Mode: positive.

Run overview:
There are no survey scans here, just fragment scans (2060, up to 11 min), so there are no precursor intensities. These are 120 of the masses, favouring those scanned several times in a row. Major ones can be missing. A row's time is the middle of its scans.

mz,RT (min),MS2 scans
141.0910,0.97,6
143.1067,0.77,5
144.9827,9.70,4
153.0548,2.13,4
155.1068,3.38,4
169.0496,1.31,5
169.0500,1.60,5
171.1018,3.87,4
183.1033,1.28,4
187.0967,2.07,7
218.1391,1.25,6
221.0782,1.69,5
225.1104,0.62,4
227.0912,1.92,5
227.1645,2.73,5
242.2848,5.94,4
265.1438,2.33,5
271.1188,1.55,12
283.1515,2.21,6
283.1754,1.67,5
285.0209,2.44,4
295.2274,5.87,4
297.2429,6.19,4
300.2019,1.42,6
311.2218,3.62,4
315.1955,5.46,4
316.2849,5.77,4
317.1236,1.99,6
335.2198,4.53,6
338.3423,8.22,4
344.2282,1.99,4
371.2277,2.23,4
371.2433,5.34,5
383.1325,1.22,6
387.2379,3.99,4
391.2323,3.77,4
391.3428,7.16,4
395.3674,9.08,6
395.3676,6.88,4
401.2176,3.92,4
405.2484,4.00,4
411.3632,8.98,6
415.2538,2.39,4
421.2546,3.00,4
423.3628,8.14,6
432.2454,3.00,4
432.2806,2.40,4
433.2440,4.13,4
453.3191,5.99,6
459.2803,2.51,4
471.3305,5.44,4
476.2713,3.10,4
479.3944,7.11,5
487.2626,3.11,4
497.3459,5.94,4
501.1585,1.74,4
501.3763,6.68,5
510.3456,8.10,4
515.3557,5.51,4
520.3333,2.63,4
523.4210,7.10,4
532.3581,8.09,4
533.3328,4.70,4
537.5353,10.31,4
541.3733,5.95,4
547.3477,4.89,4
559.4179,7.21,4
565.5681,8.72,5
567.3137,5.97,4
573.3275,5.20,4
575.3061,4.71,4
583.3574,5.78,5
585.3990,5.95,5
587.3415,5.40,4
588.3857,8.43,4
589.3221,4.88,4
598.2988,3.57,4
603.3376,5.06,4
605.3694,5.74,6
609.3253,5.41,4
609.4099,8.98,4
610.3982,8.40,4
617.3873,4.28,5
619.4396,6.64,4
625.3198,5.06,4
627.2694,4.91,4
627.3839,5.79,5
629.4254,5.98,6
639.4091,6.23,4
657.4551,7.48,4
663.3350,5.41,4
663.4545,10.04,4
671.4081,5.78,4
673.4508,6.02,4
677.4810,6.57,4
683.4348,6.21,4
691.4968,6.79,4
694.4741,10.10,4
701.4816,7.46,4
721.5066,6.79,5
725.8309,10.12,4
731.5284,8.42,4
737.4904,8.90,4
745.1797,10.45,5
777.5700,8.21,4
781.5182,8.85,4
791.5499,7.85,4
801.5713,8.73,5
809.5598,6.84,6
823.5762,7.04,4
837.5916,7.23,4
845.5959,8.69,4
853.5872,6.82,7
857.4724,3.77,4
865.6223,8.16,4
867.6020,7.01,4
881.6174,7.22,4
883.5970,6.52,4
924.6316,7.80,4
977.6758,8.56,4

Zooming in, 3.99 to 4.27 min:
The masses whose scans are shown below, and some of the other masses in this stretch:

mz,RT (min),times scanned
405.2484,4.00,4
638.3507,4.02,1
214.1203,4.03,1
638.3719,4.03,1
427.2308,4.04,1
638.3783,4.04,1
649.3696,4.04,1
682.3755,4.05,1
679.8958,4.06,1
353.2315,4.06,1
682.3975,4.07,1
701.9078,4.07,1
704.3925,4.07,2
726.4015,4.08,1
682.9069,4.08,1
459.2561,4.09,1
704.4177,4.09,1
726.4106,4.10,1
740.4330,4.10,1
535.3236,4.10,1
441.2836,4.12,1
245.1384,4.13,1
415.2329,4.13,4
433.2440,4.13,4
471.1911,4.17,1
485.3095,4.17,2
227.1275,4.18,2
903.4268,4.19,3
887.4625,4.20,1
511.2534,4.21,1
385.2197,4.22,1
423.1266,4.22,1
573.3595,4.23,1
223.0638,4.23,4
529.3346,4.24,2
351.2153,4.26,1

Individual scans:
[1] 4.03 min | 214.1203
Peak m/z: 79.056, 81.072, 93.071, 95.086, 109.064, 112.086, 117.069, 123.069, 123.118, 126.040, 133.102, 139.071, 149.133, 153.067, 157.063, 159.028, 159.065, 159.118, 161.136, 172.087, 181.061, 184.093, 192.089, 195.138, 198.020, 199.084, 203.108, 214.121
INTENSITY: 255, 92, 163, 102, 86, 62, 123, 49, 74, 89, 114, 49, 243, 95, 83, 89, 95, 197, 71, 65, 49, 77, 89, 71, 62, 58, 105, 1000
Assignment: Ion formula C12H17NNaO+; adduct and structure open. This ion alone may not settle the call.

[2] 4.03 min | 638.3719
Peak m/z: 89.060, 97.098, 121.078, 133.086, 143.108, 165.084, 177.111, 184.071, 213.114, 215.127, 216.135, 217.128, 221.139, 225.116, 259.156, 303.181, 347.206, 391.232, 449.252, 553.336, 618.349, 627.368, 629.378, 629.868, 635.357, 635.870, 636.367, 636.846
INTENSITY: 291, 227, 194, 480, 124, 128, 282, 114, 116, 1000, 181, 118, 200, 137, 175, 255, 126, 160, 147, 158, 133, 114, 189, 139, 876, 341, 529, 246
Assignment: Fragments with one fitting formula: 133.086 C6H13O3+, 89.060 C4H9O2+. Possible markers: 133.086 (polyethylene glycol unit), 89.060 (polyethylene glycol unit).

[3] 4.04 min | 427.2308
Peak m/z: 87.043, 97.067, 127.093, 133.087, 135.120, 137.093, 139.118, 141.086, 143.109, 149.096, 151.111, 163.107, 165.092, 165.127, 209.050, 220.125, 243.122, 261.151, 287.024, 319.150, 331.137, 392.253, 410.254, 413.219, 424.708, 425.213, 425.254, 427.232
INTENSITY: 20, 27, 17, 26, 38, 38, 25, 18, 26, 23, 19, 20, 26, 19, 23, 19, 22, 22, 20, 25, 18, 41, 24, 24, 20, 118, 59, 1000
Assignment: Ion formula probably C20H36NaO8+. A better scan would help confirm this.

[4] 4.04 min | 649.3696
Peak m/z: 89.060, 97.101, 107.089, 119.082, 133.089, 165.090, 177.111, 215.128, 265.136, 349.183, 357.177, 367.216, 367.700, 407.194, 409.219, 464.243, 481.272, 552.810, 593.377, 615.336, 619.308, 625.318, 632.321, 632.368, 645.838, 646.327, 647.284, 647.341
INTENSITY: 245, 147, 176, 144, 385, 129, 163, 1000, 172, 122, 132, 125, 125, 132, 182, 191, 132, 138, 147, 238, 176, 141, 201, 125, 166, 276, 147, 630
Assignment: Fragments with one fitting formula: 119.082 C4H11N2O2+, 97.101 C7H13+, 89.060 C4H9O2+. Possible markers: 89.060 (polyethylene glycol unit).

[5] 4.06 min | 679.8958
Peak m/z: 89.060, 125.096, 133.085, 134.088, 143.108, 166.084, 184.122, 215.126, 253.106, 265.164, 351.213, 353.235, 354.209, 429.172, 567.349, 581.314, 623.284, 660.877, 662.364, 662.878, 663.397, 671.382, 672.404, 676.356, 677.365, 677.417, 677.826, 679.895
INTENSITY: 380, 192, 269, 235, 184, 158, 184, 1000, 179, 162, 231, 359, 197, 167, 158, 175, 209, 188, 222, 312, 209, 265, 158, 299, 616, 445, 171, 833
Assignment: Fragments with one fitting formula: 125.096 C8H13O+, 89.060 C4H9O2+. Possible markers: 89.060 (polyethylene glycol unit).

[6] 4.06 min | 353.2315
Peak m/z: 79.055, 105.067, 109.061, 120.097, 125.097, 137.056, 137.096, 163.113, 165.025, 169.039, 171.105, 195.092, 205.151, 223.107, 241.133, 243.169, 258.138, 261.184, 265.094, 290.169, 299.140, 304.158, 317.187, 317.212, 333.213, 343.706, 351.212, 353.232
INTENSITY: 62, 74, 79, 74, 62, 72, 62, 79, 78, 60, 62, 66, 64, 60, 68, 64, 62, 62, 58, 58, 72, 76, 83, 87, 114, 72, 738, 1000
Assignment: Ion formula probably C20H33O5+.

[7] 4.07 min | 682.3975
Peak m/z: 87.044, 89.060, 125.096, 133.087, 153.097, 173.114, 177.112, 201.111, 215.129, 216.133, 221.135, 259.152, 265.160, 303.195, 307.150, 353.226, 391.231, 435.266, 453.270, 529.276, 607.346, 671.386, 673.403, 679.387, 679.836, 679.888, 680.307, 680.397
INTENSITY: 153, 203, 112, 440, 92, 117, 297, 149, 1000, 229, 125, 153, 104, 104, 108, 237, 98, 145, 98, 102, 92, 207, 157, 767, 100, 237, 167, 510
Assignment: Fragments with one fitting formula: 89.060 C4H9O2+, 87.044 C4H7O2+. Possible markers: 89.060 (polyethylene glycol unit).

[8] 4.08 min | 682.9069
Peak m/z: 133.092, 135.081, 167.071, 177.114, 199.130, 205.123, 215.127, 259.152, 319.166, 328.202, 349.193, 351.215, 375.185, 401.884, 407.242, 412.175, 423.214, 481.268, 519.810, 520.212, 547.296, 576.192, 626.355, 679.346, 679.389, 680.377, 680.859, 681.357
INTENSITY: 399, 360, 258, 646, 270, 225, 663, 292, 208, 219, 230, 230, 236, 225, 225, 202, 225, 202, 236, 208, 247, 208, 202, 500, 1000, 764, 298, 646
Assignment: Fragments with one fitting formula: 167.071 C9H11O3+, 135.081 C9H11O+.

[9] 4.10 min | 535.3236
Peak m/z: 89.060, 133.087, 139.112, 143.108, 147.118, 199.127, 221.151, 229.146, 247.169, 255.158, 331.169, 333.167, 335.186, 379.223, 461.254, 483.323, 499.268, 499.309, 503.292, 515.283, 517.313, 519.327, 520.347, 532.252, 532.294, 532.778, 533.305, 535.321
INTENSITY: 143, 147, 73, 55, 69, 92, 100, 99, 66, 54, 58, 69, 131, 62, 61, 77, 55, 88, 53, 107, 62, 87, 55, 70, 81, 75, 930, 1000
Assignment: Fragments with one fitting formula: 139.112 C9H15O+, 89.060 C4H9O2+. Possible markers: 89.060 (polyethylene glycol unit).

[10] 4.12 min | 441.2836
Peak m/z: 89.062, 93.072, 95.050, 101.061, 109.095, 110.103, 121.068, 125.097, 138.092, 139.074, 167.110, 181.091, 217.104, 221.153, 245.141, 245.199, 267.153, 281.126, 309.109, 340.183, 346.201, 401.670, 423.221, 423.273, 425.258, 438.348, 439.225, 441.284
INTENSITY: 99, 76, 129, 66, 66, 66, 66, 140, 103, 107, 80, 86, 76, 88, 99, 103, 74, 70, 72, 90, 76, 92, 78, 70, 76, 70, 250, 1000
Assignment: Neutral losses: H2O to 423.273.

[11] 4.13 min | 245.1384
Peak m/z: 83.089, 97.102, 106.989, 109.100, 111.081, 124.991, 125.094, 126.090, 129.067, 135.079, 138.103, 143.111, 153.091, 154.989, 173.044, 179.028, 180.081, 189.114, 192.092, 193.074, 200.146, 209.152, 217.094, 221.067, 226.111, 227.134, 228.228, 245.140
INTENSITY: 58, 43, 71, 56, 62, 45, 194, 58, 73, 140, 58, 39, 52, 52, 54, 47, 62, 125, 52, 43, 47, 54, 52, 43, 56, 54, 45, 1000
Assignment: Fragments with one fitting formula: 138.103 C7H12N3+, 111.081 C7H11O+, 109.100 C8H13+, 97.102 C7H13+.

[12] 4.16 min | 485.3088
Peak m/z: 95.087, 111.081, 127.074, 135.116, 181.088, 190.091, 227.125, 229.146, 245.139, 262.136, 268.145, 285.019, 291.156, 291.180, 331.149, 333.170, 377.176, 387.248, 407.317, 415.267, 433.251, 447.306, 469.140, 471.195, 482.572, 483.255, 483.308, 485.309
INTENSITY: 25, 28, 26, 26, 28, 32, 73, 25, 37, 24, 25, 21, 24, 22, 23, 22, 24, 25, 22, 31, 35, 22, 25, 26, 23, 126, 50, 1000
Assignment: Fragments with one fitting formula: 135.116 C10H15+, 111.081 C7H11O+.

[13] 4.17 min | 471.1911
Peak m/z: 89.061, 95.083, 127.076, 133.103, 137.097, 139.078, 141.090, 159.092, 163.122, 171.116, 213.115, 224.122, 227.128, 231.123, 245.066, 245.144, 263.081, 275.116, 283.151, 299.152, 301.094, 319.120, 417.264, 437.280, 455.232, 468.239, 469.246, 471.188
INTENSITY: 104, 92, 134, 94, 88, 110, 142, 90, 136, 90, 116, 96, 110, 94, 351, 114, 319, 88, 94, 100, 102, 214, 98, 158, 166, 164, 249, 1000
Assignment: Fragments with one fitting formula: 171.116 C13H15+, 159.092 C10H11N2+, 127.076 C7H11O2+. Possible markers: 159.092 (tryptophan immonium).

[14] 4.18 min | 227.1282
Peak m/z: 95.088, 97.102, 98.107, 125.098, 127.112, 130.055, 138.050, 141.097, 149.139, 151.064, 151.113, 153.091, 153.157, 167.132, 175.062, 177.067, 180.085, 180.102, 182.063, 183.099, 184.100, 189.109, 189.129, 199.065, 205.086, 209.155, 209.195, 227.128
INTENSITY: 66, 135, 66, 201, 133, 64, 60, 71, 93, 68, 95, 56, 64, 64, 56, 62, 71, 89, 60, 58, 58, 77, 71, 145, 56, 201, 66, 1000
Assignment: Ion formula probably C12H19O4+. A better scan would help confirm this.

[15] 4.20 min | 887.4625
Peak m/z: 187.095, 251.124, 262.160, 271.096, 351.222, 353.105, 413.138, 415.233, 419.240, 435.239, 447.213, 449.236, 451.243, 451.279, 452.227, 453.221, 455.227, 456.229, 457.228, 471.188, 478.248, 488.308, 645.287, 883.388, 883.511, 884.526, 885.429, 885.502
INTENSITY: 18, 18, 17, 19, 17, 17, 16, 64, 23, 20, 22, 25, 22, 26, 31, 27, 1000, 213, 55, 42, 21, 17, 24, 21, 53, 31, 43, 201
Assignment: Ion formula probably C42H72NaO18+.
Peak assignments: 471.188: C22H31O11+; 415.233: C21H35O8+

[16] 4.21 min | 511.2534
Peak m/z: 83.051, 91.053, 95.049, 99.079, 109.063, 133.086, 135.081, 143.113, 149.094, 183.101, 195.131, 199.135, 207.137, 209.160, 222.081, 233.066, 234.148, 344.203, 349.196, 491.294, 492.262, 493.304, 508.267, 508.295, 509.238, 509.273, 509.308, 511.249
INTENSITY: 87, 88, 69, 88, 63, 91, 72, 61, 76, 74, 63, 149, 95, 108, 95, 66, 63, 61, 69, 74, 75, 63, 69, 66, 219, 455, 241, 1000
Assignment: Fragments with one fitting formula: 135.081 C9H11O+, 133.086 C6H13O3+. Possible markers: 133.086 (polyethylene glycol unit).

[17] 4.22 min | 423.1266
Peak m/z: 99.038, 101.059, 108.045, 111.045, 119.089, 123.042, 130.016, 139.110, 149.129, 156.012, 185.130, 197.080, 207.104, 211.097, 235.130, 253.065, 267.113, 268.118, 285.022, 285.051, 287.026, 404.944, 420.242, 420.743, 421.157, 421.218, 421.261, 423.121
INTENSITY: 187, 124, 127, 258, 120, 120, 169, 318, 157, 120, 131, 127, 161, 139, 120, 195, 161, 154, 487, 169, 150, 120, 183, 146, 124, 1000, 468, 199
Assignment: Fragments with one fitting formula: 111.045 C6H7O2+, 108.045 C6H6NO+.

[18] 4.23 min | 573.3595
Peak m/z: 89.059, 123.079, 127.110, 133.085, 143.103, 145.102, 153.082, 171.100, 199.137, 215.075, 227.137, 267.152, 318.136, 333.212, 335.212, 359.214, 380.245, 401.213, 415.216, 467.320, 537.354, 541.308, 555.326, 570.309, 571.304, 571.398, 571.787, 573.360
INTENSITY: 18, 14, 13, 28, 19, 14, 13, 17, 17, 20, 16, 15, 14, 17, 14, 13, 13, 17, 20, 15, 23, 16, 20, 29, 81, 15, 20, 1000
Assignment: Fragments with one fitting formula: 89.059 C4H9O2+. Possible markers: 89.059 (polyethylene glycol unit).

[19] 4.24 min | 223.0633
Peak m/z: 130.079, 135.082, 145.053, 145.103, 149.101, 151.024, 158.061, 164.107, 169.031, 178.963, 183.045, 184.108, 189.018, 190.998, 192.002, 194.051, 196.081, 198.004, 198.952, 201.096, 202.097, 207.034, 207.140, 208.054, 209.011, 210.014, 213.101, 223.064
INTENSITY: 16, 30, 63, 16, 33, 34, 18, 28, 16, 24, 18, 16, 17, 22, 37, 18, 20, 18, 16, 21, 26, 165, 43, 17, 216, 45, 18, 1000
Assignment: Reads as siloxane background ion. A better scan would help confirm this. Estimated probability 0.93.

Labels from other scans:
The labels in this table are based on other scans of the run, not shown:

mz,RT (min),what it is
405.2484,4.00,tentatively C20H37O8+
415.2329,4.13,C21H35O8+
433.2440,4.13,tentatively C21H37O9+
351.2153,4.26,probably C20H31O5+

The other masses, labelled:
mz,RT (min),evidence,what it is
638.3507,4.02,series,"probably an ethoxylated polymer, one of a series 44.026 Da apart in neutral mass"
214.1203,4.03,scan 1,probably C12H17NNaO+
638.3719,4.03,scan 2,no label
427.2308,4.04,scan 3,tentatively C20H36NaO8+
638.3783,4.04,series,"probably an ethoxylated polymer, one of a series 44.026 Da apart in neutral mass"
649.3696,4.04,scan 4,no label
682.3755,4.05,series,"probably an ethoxylated polymer, one of a series 44.026 Da apart in neutral mass"
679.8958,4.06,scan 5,no label
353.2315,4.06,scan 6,tentatively C20H33O5+
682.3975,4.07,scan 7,no label
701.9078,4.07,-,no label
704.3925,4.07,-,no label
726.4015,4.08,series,"probably an ethoxylated polymer, one of a series 44.026 Da apart in neutral mass"
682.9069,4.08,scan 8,no label
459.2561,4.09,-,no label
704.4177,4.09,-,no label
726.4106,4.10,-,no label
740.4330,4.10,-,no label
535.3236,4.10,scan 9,no label
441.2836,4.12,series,"probably an ethoxylated polymer, one of a series 44.026 Da apart in neutral mass"
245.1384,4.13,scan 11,no label
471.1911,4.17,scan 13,no label
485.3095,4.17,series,"probably an ethoxylated polymer, one of a series 44.026 Da apart in neutral mass"
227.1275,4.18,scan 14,tentatively C12H19O4+
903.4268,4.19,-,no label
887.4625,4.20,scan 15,tentatively C42H72NaO18+
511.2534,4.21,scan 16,no label
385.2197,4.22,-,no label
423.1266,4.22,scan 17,no label
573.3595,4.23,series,"probably an ethoxylated polymer, one of a series 44.026 Da apart in neutral mass"
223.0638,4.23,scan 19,probably a siloxane background ion
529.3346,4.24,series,"probably an ethoxylated polymer, one of a series 44.026 Da apart in neutral mass"